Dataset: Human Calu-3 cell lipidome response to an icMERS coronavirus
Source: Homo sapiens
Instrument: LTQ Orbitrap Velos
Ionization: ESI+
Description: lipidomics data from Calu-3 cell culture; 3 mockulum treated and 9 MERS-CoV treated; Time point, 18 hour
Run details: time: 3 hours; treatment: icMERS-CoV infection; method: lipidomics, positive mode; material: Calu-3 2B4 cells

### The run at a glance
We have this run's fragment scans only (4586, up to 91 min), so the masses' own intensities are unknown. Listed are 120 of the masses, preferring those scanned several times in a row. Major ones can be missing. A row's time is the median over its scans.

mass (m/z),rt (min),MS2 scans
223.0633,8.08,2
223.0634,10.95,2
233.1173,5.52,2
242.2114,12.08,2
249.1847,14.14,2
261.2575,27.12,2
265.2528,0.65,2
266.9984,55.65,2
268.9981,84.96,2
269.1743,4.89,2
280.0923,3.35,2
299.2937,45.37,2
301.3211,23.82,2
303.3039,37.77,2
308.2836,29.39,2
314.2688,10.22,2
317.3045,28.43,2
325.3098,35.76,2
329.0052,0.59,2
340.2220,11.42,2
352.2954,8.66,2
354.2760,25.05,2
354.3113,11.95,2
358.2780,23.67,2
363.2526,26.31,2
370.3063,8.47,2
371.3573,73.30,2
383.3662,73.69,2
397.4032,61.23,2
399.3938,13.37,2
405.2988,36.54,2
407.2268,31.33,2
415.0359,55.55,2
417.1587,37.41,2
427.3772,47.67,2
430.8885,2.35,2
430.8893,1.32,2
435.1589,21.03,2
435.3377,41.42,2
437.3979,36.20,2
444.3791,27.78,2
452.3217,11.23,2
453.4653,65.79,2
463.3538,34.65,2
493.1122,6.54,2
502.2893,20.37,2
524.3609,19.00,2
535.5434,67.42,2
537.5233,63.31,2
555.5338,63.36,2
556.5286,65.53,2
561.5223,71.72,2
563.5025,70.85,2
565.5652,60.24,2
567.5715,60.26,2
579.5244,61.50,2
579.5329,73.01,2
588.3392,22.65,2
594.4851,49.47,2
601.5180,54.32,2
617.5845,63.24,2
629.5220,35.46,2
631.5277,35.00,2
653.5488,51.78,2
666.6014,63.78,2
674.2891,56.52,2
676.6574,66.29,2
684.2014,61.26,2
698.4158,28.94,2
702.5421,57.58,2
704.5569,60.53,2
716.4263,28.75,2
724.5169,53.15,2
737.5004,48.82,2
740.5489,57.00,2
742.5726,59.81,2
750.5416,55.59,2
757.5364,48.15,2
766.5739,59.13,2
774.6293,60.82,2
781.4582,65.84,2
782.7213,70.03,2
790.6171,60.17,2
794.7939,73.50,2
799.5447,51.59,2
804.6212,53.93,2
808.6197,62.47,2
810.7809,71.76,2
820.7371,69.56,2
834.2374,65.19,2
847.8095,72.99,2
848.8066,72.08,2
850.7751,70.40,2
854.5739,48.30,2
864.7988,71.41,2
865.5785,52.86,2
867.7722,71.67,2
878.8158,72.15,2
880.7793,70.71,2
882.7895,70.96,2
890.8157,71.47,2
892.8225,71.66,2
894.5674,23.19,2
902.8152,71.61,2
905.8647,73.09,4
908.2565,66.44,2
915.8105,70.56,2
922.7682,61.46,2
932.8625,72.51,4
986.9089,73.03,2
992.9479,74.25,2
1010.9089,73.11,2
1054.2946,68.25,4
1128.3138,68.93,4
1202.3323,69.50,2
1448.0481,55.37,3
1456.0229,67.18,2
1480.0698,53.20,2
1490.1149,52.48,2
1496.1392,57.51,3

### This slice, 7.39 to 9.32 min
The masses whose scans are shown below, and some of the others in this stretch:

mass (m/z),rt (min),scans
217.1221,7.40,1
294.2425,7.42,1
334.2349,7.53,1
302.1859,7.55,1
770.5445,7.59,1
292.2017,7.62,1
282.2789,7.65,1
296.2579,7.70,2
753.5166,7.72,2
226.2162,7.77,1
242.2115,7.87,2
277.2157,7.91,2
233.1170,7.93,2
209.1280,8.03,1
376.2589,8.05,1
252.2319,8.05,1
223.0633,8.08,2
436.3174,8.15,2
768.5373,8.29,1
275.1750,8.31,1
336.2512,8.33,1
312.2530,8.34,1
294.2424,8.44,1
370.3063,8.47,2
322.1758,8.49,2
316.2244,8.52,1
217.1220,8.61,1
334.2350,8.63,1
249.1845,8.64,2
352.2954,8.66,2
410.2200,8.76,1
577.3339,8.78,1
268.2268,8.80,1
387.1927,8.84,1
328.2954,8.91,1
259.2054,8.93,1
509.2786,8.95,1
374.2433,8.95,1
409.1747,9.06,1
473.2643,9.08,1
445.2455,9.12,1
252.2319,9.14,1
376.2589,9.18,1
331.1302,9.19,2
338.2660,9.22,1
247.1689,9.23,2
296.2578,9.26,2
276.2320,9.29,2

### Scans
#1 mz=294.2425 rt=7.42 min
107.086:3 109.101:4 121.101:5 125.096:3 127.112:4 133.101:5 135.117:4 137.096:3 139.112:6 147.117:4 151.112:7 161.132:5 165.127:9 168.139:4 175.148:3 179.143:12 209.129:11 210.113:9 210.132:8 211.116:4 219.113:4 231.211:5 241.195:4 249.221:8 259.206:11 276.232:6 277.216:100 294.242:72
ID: Ion formula C18H32NO2+; adduct and structure open. Confidence 1.00.
Assigned peaks:
  294.242 = precursor
  277.216 = C18H29O2+ (NH3 lost)
  276.232 = C18H30NO+ (H2O lost)
  259.206 = C18H27O+ (H2O + NH3 lost)
  249.221 = C17H29O+ (CH3NO lost)
  241.195 = C18H25+ (2 H2O + NH3 lost)
  231.211 = C17H27+ (CH5NO2 lost)
  179.143 = C12H19O+
  168.139 = C10H18NO+
  165.127 = C11H17O+
  161.132 = C12H17+
  151.112 = C10H15O+
  147.117 = C11H15+
  139.112 = C9H15O+
  135.117 = C10H15+
  133.101 = C10H13+
  121.101 = C9H13+
  109.101 = C8H13+

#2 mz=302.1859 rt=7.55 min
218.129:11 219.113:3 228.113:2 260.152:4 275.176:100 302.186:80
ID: C17H24N3O2+; most likely C17H23N3O2 as [M+H]+. No structure assigned. Confidence 0.95.
Assigned peaks:
  302.186 = precursor
  275.176 = C16H23N2O2+ (HCN lost)
  218.129 = C12H16N3O+ (C5H8O lost)

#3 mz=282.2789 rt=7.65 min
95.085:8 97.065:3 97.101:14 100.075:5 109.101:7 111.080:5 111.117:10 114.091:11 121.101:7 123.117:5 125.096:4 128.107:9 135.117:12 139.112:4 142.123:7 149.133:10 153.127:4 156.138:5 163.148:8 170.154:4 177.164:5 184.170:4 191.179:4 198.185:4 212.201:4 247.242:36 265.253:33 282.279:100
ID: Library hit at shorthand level: FA 18:1 amide | C18H35NO | [M+H]+.
Assigned peaks:
  282.279 = precursor
  265.253 = C18H33O+ (NH3 lost)
  247.242 = C18H31+ (H2O + NH3 lost)
  212.201 = C13H26NO+ (C5H10 lost)
  198.185 = C12H24NO+ (C6H12 lost)
  184.170 = C11H22NO+ (C7H14 lost)
  170.154 = C10H20NO+
  156.138 = C9H18NO+
  153.127 = C10H17O+
  149.133 = C11H17+
  142.123 = C8H16NO+
  139.112 = C9H15O+
  135.117 = C10H15+
  128.107 = C7H14NO+
  125.096 = C8H13O+
  123.117 = C9H15+
  121.101 = C9H13+
  114.091 = C6H12NO+
  111.117 = C8H15+
  111.080 = C7H11O+
  109.101 = C8H13+
  100.075 = C5H10NO+
  97.101 = C7H13+
  97.065 = C6H9O+
  95.085 = C7H11+

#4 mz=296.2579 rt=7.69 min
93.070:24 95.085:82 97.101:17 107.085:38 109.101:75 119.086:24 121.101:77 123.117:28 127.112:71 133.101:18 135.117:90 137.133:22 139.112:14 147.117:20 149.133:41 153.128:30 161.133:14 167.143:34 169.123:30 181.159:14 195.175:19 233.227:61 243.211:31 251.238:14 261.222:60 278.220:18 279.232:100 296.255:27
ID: Ion formula C18H34NO2+; adduct and structure open. Confidence 1.00.
Assigned peaks:
  296.255 = precursor
  279.232 = C18H31O2+ (NH3 lost)
  261.222 = C18H29O+ (H2O + NH3 lost)
  251.238 = C17H31O+ (CH3NO lost)
  243.211 = C18H27+ (2 H2O + NH3 lost)
  233.227 = C17H29+ (CH5NO2 lost)
  195.175 = C13H23O+
  181.159 = C12H21O+
  169.123 = C10H17O2+
  167.143 = C11H19O+
  161.133 = C12H17+
  153.128 = C10H17O+
  149.133 = C11H17+
  147.117 = C11H15+
  139.112 = C9H15O+
  137.133 = C10H17+
  135.117 = C10H15+
  133.101 = C10H13+
  127.112 = C8H15O+
  123.117 = C9H15+
  121.101 = C9H13+
  119.086 = C9H11+
  109.101 = C8H13+
  107.085 = C8H11+
  97.101 = C7H13+
  95.085 = C7H11+
  93.070 = C7H9+

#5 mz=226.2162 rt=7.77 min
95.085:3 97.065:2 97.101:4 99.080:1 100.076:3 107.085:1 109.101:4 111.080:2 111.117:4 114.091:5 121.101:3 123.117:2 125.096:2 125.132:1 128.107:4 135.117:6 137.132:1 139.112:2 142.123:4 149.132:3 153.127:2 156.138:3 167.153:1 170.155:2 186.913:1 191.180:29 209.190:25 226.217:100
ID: Ion formula C14H28NO+; adduct and structure open. Confidence 0.92.
Assigned peaks:
  226.217 = precursor
  209.190 = C14H25O+ (NH3 lost)
  191.180 = C14H23+ (H2O + NH3 lost)
  170.155 = C10H20NO+ (C4H8 lost)
  156.138 = C9H18NO+ (C5H10 lost)
  153.127 = C10H17O+ (C4H11N lost)
  149.132 = C11H17+
  142.123 = C8H16NO+ (C6H12 lost)
  139.112 = C9H15O+ (C5H13N lost)
  128.107 = C7H14NO+ (C7H14 lost)
  125.096 = C8H13O+
  123.117 = C9H15+
  121.101 = C9H13+
  114.091 = C6H12NO+
  111.117 = C8H15+
  111.080 = C7H11O+
  109.101 = C8H13+
  100.076 = C5H10NO+
  97.101 = C7H13+
  97.065 = C6H9O+
  95.085 = C7H11+

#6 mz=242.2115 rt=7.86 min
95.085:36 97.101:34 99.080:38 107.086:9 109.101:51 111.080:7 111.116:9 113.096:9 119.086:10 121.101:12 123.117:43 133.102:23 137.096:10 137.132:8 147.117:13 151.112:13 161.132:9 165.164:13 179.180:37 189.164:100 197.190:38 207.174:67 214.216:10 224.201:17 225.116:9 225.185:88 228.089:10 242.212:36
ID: Ion formula C14H28NO2+; adduct and structure open. Confidence 0.99.
Assigned peaks:
  242.212 = precursor
  225.185 = C14H25O2+ (NH3 lost)
  224.201 = C14H26NO+ (H2O lost)
  214.216 = C13H28NO+ (CO lost)
  207.174 = C14H23O+ (H2O + NH3 lost)
  197.190 = C13H25O+ (CH3NO lost)
  189.164 = C14H21+ (2 H2O + NH3 lost)
  179.180 = C13H23+ (CH5NO2 lost)
  165.164 = C12H21+ (C2H7NO2 lost)
  161.132 = C12H17+
  147.117 = C11H15+
  137.132 = C10H17+
  133.102 = C10H13+
  123.117 = C9H15+
  121.101 = C9H13+
  119.086 = C9H11+
  113.096 = C7H13O+
  111.116 = C8H15+
  111.080 = C7H11O+
  109.101 = C8H13+
  107.086 = C8H11+
  99.080 = C6H11O+
  97.101 = C7H13+
  95.085 = C7H11+

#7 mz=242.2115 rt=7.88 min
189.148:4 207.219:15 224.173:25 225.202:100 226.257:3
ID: Best ion formula, uncertain: C14H28NO2+. Some main peaks are unassigned, so the spectrum may be mixed.

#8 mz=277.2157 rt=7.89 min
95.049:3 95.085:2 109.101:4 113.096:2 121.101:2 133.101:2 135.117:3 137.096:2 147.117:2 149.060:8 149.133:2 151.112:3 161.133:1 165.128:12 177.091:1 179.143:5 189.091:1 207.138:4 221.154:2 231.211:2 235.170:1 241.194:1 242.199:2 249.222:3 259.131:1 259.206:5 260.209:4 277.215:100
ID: Ion formula C18H29O2+; adduct and structure open. Confidence 1.00.
Assigned peaks:
  277.215 = precursor
  259.206 = C18H27O+ (H2O lost)
  249.222 = C17H29O+ (CO lost)
  241.194 = C18H25+ (2 H2O lost)
  231.211 = C17H27+ (CH2O2 lost)
  221.154 = C14H21O2+ (C4H8 lost)
  207.138 = C13H19O2+ (C5H10 lost)
  179.143 = C12H19O+ (C6H10O lost)
  177.091 = C11H13O2+
  165.128 = C11H17O+
  161.133 = C12H17+
  151.112 = C10H15O+
  149.133 = C11H17+
  149.060 = C9H9O2+
  147.117 = C11H15+
  137.096 = C9H13O+
  135.117 = C10H15+
  133.101 = C10H13+
  121.101 = C9H13+
  113.096 = C7H13O+
  109.101 = C8H13+
  95.085 = C7H11+
  95.049 = C6H7O+

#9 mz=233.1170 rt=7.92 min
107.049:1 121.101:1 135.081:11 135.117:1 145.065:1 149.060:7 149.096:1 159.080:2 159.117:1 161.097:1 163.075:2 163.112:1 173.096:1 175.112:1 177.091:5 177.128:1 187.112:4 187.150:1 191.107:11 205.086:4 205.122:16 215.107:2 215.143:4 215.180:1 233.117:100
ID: Ion formula C14H17O3+; adduct and structure open. Confidence 0.99.
Assigned peaks:
  233.117 = precursor
  215.107 = C14H15O2+ (H2O lost)
  205.122 = C13H17O2+ (CO lost)
  205.086 = C12H13O3+ (C2H4 lost)
  191.107 = C12H15O2+ (C2H2O lost)
  187.112 = C13H15O+ (CH2O2 lost)
  177.128 = C12H17O+ (C2O2 lost)
  177.091 = C11H13O2+ (C3H4O lost)
  175.112 = C12H15O+ (C2H2O2 lost)
  173.096 = C12H13O+ (C2H4O2 lost)
  163.112 = C11H15O+ (C3H2O2 lost)
  163.075 = C10H11O2+ (C4H6O lost)
  161.097 = C11H13O+ (C3H4O2 lost)
  159.080 = C11H11O+ (C3H6O2 lost)
  149.096 = C10H13O+ (C4H4O2 lost)
  149.060 = C9H9O2+ (C5H8O lost)
  145.065 = C10H9O+ (C4H8O2 lost)
  135.117 = C10H15+ (C4H2O3 lost)
  135.081 = C9H11O+ (C5H6O2 lost)
  121.101 = C9H13+
  107.049 = C7H7O+

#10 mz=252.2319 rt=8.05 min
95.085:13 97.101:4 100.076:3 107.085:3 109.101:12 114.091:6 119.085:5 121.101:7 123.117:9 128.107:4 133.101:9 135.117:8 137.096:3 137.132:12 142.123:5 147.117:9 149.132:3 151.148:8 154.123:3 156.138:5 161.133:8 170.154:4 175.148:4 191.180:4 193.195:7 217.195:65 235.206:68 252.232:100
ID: Ion formula C16H30NO+; adduct and structure open. Confidence 0.98. Class: Fatty Acyls.
Assigned peaks:
  252.232 = precursor
  235.206 = C16H27O+ (NH3 lost)
  217.195 = C16H25+ (H2O + NH3 lost)
  193.195 = C14H25+ (C2H5NO lost)
  191.180 = C14H23+ (C2H7NO lost)
  175.148 = C13H19+
  170.154 = C10H20NO+ (C6H10 lost)
  156.138 = C9H18NO+ (C7H12 lost)
  151.148 = C11H19+
  149.132 = C11H17+
  142.123 = C8H16NO+
  137.132 = C10H17+
  137.096 = C9H13O+
  135.117 = C10H15+
  133.101 = C10H13+
  128.107 = C7H14NO+
  123.117 = C9H15+
  121.101 = C9H13+
  119.085 = C9H11+
  114.091 = C6H12NO+
  109.101 = C8H13+
  107.085 = C8H11+
  100.076 = C5H10NO+
  97.101 = C7H13+
  95.085 = C7H11+

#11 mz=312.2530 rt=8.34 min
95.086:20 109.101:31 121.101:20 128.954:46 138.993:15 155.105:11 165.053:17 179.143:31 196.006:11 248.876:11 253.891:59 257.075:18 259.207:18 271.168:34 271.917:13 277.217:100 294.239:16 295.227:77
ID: Ion formula C18H34NO3+; adduct and structure open. This ion alone may not settle the call. Confidence 0.94.
Assigned peaks:
  295.227 = C18H31O3+ (NH3 lost)
  277.217 = C18H29O2+ (H2O + NH3 lost)
  179.143 = C12H19O+
  121.101 = C9H13+
  109.101 = C8H13+
  95.086 = C7H11+

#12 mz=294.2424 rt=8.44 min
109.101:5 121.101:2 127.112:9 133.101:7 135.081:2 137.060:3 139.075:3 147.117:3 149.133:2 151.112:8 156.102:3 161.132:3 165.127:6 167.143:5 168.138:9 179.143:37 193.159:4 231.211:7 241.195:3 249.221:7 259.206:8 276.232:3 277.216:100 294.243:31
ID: Ion formula C18H32NO2+; adduct and structure open. Confidence 1.00.
Assigned peaks:
  294.243 = precursor
  277.216 = C18H29O2+ (NH3 lost)
  259.206 = C18H27O+ (H2O + NH3 lost)
  249.221 = C17H29O+ (CH3NO lost)
  231.211 = C17H27+ (CH5NO2 lost)
  193.159 = C13H21O+
  179.143 = C12H19O+
  168.138 = C10H18NO+
  167.143 = C11H19O+
  165.127 = C11H17O+
  151.112 = C10H15O+
  133.101 = C10H13+
  127.112 = C8H15O+
  109.101 = C8H13+

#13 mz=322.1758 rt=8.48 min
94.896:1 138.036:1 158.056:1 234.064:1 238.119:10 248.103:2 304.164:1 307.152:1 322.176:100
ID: C16H24N3O4+; most likely C16H23N3O4 as [M+H]+. No structure assigned. Confidence 0.84.
Structure candidates for C16H23N3O4 [M+H]+, most likely first:
  Cn1cc(C(=O)N2CCOCC2)cc(NC(=O)C(C)(C)C)c1=O 12%
  CC(C)(C)C(=O)Nc1cc(NC(=O)C(C)(C)C)cc([N+](=O)[O-])c1 5%
  CC(C)(C)C(=O)Nc1ccc(C(=O)O)c(NC(=O)C(C)(C)C)n1 4%
  something else 79%
Assigned peaks:
  322.176 = precursor
  304.164 = C16H22N3O3+ (H2O lost)
  248.103 = C12H14N3O3+ (C4H10O lost)
  238.119 = C11H16N3O3+ (C5H8O lost)
  158.056 = C5H8N3O3+

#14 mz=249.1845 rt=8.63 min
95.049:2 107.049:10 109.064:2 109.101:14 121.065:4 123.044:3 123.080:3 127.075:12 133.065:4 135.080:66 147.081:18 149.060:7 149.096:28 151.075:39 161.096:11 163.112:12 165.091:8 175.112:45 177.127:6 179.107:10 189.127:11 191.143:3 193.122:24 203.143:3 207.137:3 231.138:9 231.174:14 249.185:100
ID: Ion formula C16H25O2+; adduct and structure open. Confidence 1.00.
Assigned peaks:
  249.185 = precursor
  231.174 = C16H23O+ (H2O lost)
  203.143 = C14H19O+ (C2H6O lost)
  193.122 = C12H17O2+ (C4H8 lost)
  189.127 = C13H17O+ (C3H8O lost)
  179.107 = C11H15O2+ (C5H10 lost)
  177.127 = C12H17O+ (C4H8O lost)
  175.112 = C12H15O+ (C4H10O lost)
  165.091 = C10H13O2+ (C6H12 lost)
  163.112 = C11H15O+ (C5H10O lost)
  161.096 = C11H13O+ (C5H12O lost)
  151.075 = C9H11O2+ (C7H14 lost)
  149.096 = C10H13O+
  149.060 = C9H9O2+
  147.081 = C10H11O+
  135.080 = C9H11O+
  133.065 = C9H9O+
  127.075 = C7H11O2+
  123.080 = C8H11O+
  123.044 = C7H7O2+
  121.065 = C8H9O+
  109.101 = C8H13+
  107.049 = C7H7O+

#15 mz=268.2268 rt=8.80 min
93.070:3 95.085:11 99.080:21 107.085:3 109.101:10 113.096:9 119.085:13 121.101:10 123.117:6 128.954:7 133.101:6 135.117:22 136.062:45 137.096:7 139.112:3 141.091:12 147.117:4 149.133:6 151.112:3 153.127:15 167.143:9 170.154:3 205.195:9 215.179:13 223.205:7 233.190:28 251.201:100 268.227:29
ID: Ion formula C16H30NO2+; adduct and structure open. Confidence 0.99.
Assigned peaks:
  268.227 = precursor
  251.201 = C16H27O2+ (NH3 lost)
  233.190 = C16H25O+ (H2O + NH3 lost)
  223.205 = C15H27O+ (CH3NO lost)
  215.179 = C16H23+ (2 H2O + NH3 lost)
  205.195 = C15H25+ (CH5NO2 lost)
  167.143 = C11H19O+
  153.127 = C10H17O+
  149.133 = C11H17+
  141.091 = C8H13O2+
  137.096 = C9H13O+
  135.117 = C10H15+
  133.101 = C10H13+
  123.117 = C9H15+
  121.101 = C9H13+
  119.085 = C9H11+
  113.096 = C7H13O+
  109.101 = C8H13+
  99.080 = C6H11O+
  95.085 = C7H11+

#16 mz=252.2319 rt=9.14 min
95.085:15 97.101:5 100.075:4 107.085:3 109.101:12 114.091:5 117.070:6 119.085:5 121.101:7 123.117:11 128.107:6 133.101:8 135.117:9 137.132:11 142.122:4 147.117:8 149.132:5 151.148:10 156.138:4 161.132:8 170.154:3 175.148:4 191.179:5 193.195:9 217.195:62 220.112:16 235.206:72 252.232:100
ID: Ion formula C16H30NO+; adduct and structure open. Confidence 0.98. Class: Fatty Acyls.
Assigned peaks:
  252.232 = precursor
  235.206 = C16H27O+ (NH3 lost)
  217.195 = C16H25+ (H2O + NH3 lost)
  193.195 = C14H25+ (C2H5NO lost)
  191.179 = C14H23+ (C2H7NO lost)
  175.148 = C13H19+
  170.154 = C10H20NO+ (C6H10 lost)
  156.138 = C9H18NO+ (C7H12 lost)
  151.148 = C11H19+
  149.132 = C11H17+
  142.122 = C8H16NO+
  137.132 = C10H17+
  135.117 = C10H15+
  133.101 = C10H13+
  128.107 = C7H14NO+
  123.117 = C9H15+
  121.101 = C9H13+
  119.085 = C9H11+
  117.070 = C9H9+
  114.091 = C6H12NO+
  109.101 = C8H13+
  107.085 = C8H11+
  100.075 = C5H10NO+
  97.101 = C7H13+
  95.085 = C7H11+

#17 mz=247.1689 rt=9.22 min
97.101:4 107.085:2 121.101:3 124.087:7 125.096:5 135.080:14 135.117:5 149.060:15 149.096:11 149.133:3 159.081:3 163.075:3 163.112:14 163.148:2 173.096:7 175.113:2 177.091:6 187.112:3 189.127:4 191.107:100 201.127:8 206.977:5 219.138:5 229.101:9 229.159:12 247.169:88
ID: Ion formula C16H23O2+; adduct and structure open. Confidence 1.00.
Assigned peaks:
  247.169 = precursor
  229.159 = C16H21O+ (H2O lost)
  219.138 = C14H19O2+ (C2H4 lost)
  201.127 = C14H17O+ (C2H6O lost)
  191.107 = C12H15O2+ (C4H8 lost)
  189.127 = C13H17O+ (C3H6O lost)
  177.091 = C11H13O2+ (C5H10 lost)
  173.096 = C12H13O+ (C4H10O lost)
  163.112 = C11H15O+ (C5H8O lost)
  149.096 = C10H13O+ (C6H10O lost)
  149.060 = C9H9O2+ (C7H14 lost)
  135.117 = C10H15+
  135.080 = C9H11O+
  125.096 = C8H13O+
  97.101 = C7H13+

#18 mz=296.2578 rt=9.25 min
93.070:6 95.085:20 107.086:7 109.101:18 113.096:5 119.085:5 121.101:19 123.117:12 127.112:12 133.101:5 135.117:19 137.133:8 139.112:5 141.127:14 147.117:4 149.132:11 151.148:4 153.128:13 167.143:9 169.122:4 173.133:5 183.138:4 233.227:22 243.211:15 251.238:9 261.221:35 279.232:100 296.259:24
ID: Ion formula C18H34NO2+; adduct and structure open. Confidence 1.00.
Assigned peaks:
  296.259 = precursor
  279.232 = C18H31O2+ (NH3 lost)
  261.221 = C18H29O+ (H2O + NH3 lost)
  251.238 = C17H31O+ (CH3NO lost)
  243.211 = C18H27+ (2 H2O + NH3 lost)
  233.227 = C17H29+ (CH5NO2 lost)
  169.122 = C10H17O2+
  167.143 = C11H19O+
  153.128 = C10H17O+
  151.148 = C11H19+
  149.132 = C11H17+
  147.117 = C11H15+
  141.127 = C9H17O+
  139.112 = C9H15O+
  137.133 = C10H17+
  135.117 = C10H15+
  133.101 = C10H13+
  127.112 = C8H15O+
  123.117 = C9H15+
  121.101 = C9H13+
  119.085 = C9H11+
  113.096 = C7H13O+
  109.101 = C8H13+
  107.086 = C8H11+
  95.085 = C7H11+
  93.070 = C7H9+

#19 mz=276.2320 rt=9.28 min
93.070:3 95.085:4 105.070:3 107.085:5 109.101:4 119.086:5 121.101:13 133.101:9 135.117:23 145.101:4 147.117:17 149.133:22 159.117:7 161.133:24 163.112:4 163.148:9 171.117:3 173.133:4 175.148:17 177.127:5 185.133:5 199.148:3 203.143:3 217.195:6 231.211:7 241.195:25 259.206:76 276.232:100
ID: Ion formula C18H30NO+; adduct and structure open. Confidence 0.98.
Assigned peaks:
  276.232 = precursor
  259.206 = C18H27O+ (NH3 lost)
  241.195 = C18H25+ (H2O + NH3 lost)
  231.211 = C17H27+ (CH3NO lost)
  217.195 = C16H25+ (C2H5NO lost)
  203.143 = C14H19O+ (C4H11N lost)
  177.127 = C12H17O+ (C6H13N lost)
  175.148 = C13H19+
  173.133 = C13H17+
  163.148 = C12H19+
  163.112 = C11H15O+
  161.133 = C12H17+
  159.117 = C12H15+
  149.133 = C11H17+
  147.117 = C11H15+
  145.101 = C11H13+
  135.117 = C10H15+
  133.101 = C10H13+
  121.101 = C9H13+
  119.086 = C9H11+
  109.101 = C8H13+
  107.085 = C8H11+
  95.085 = C7H11+
  93.070 = C7H9+

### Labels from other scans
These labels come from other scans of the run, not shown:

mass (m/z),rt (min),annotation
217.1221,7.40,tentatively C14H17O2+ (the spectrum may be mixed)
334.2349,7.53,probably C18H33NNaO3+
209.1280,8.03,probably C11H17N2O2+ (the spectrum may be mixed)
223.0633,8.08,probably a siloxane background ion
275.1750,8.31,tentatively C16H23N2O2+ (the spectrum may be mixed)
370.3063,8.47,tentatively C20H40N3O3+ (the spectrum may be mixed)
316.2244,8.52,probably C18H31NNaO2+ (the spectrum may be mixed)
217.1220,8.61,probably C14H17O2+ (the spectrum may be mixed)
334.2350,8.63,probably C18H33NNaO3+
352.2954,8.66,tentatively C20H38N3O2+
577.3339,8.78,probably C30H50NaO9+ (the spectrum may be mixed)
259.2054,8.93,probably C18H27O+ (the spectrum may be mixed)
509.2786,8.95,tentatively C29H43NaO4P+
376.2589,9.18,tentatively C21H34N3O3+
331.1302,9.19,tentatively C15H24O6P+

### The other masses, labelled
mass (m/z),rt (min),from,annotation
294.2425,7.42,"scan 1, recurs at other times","C18H32NO2+ (perhaps background, or a peak's tail)"
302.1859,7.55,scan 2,probably C17H23N3O2 [M+H]+
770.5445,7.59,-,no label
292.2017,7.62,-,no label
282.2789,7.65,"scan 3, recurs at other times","putatively FA 18:1 amide, C18H35NO [M+H]+, usually a lab contaminant (perhaps background, or a peak's tail)"
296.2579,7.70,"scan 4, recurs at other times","C18H34NO2+ (perhaps background, or a peak's tail)"
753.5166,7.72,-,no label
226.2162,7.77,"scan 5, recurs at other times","C14H28NO+ (perhaps background, or a peak's tail)"
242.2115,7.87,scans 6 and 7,C14H28NO2+
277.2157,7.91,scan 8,C18H29O2+
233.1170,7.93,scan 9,C14H17O3+
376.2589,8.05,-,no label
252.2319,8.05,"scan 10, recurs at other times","C16H30NO+ (perhaps background, or a peak's tail)"
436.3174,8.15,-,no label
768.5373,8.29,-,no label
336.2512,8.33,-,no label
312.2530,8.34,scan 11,probably C18H34NO3+
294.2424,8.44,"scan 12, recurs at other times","C18H32NO2+ (perhaps background, or a peak's tail)"
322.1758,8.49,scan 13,probably C16H23N3O4 [M+H]+
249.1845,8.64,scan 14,C16H25O2+
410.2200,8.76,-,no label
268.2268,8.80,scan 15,C16H30NO2+
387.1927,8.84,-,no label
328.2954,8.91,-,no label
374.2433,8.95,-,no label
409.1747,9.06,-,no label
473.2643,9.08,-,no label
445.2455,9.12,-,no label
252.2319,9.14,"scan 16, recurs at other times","C16H30NO+ (perhaps background, or a peak's tail)"
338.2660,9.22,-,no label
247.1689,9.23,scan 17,C16H23O2+
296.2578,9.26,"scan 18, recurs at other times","C18H34NO2+ (perhaps background, or a peak's tail)"
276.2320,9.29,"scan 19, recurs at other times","C18H30NO+ (perhaps background, or a peak's tail)"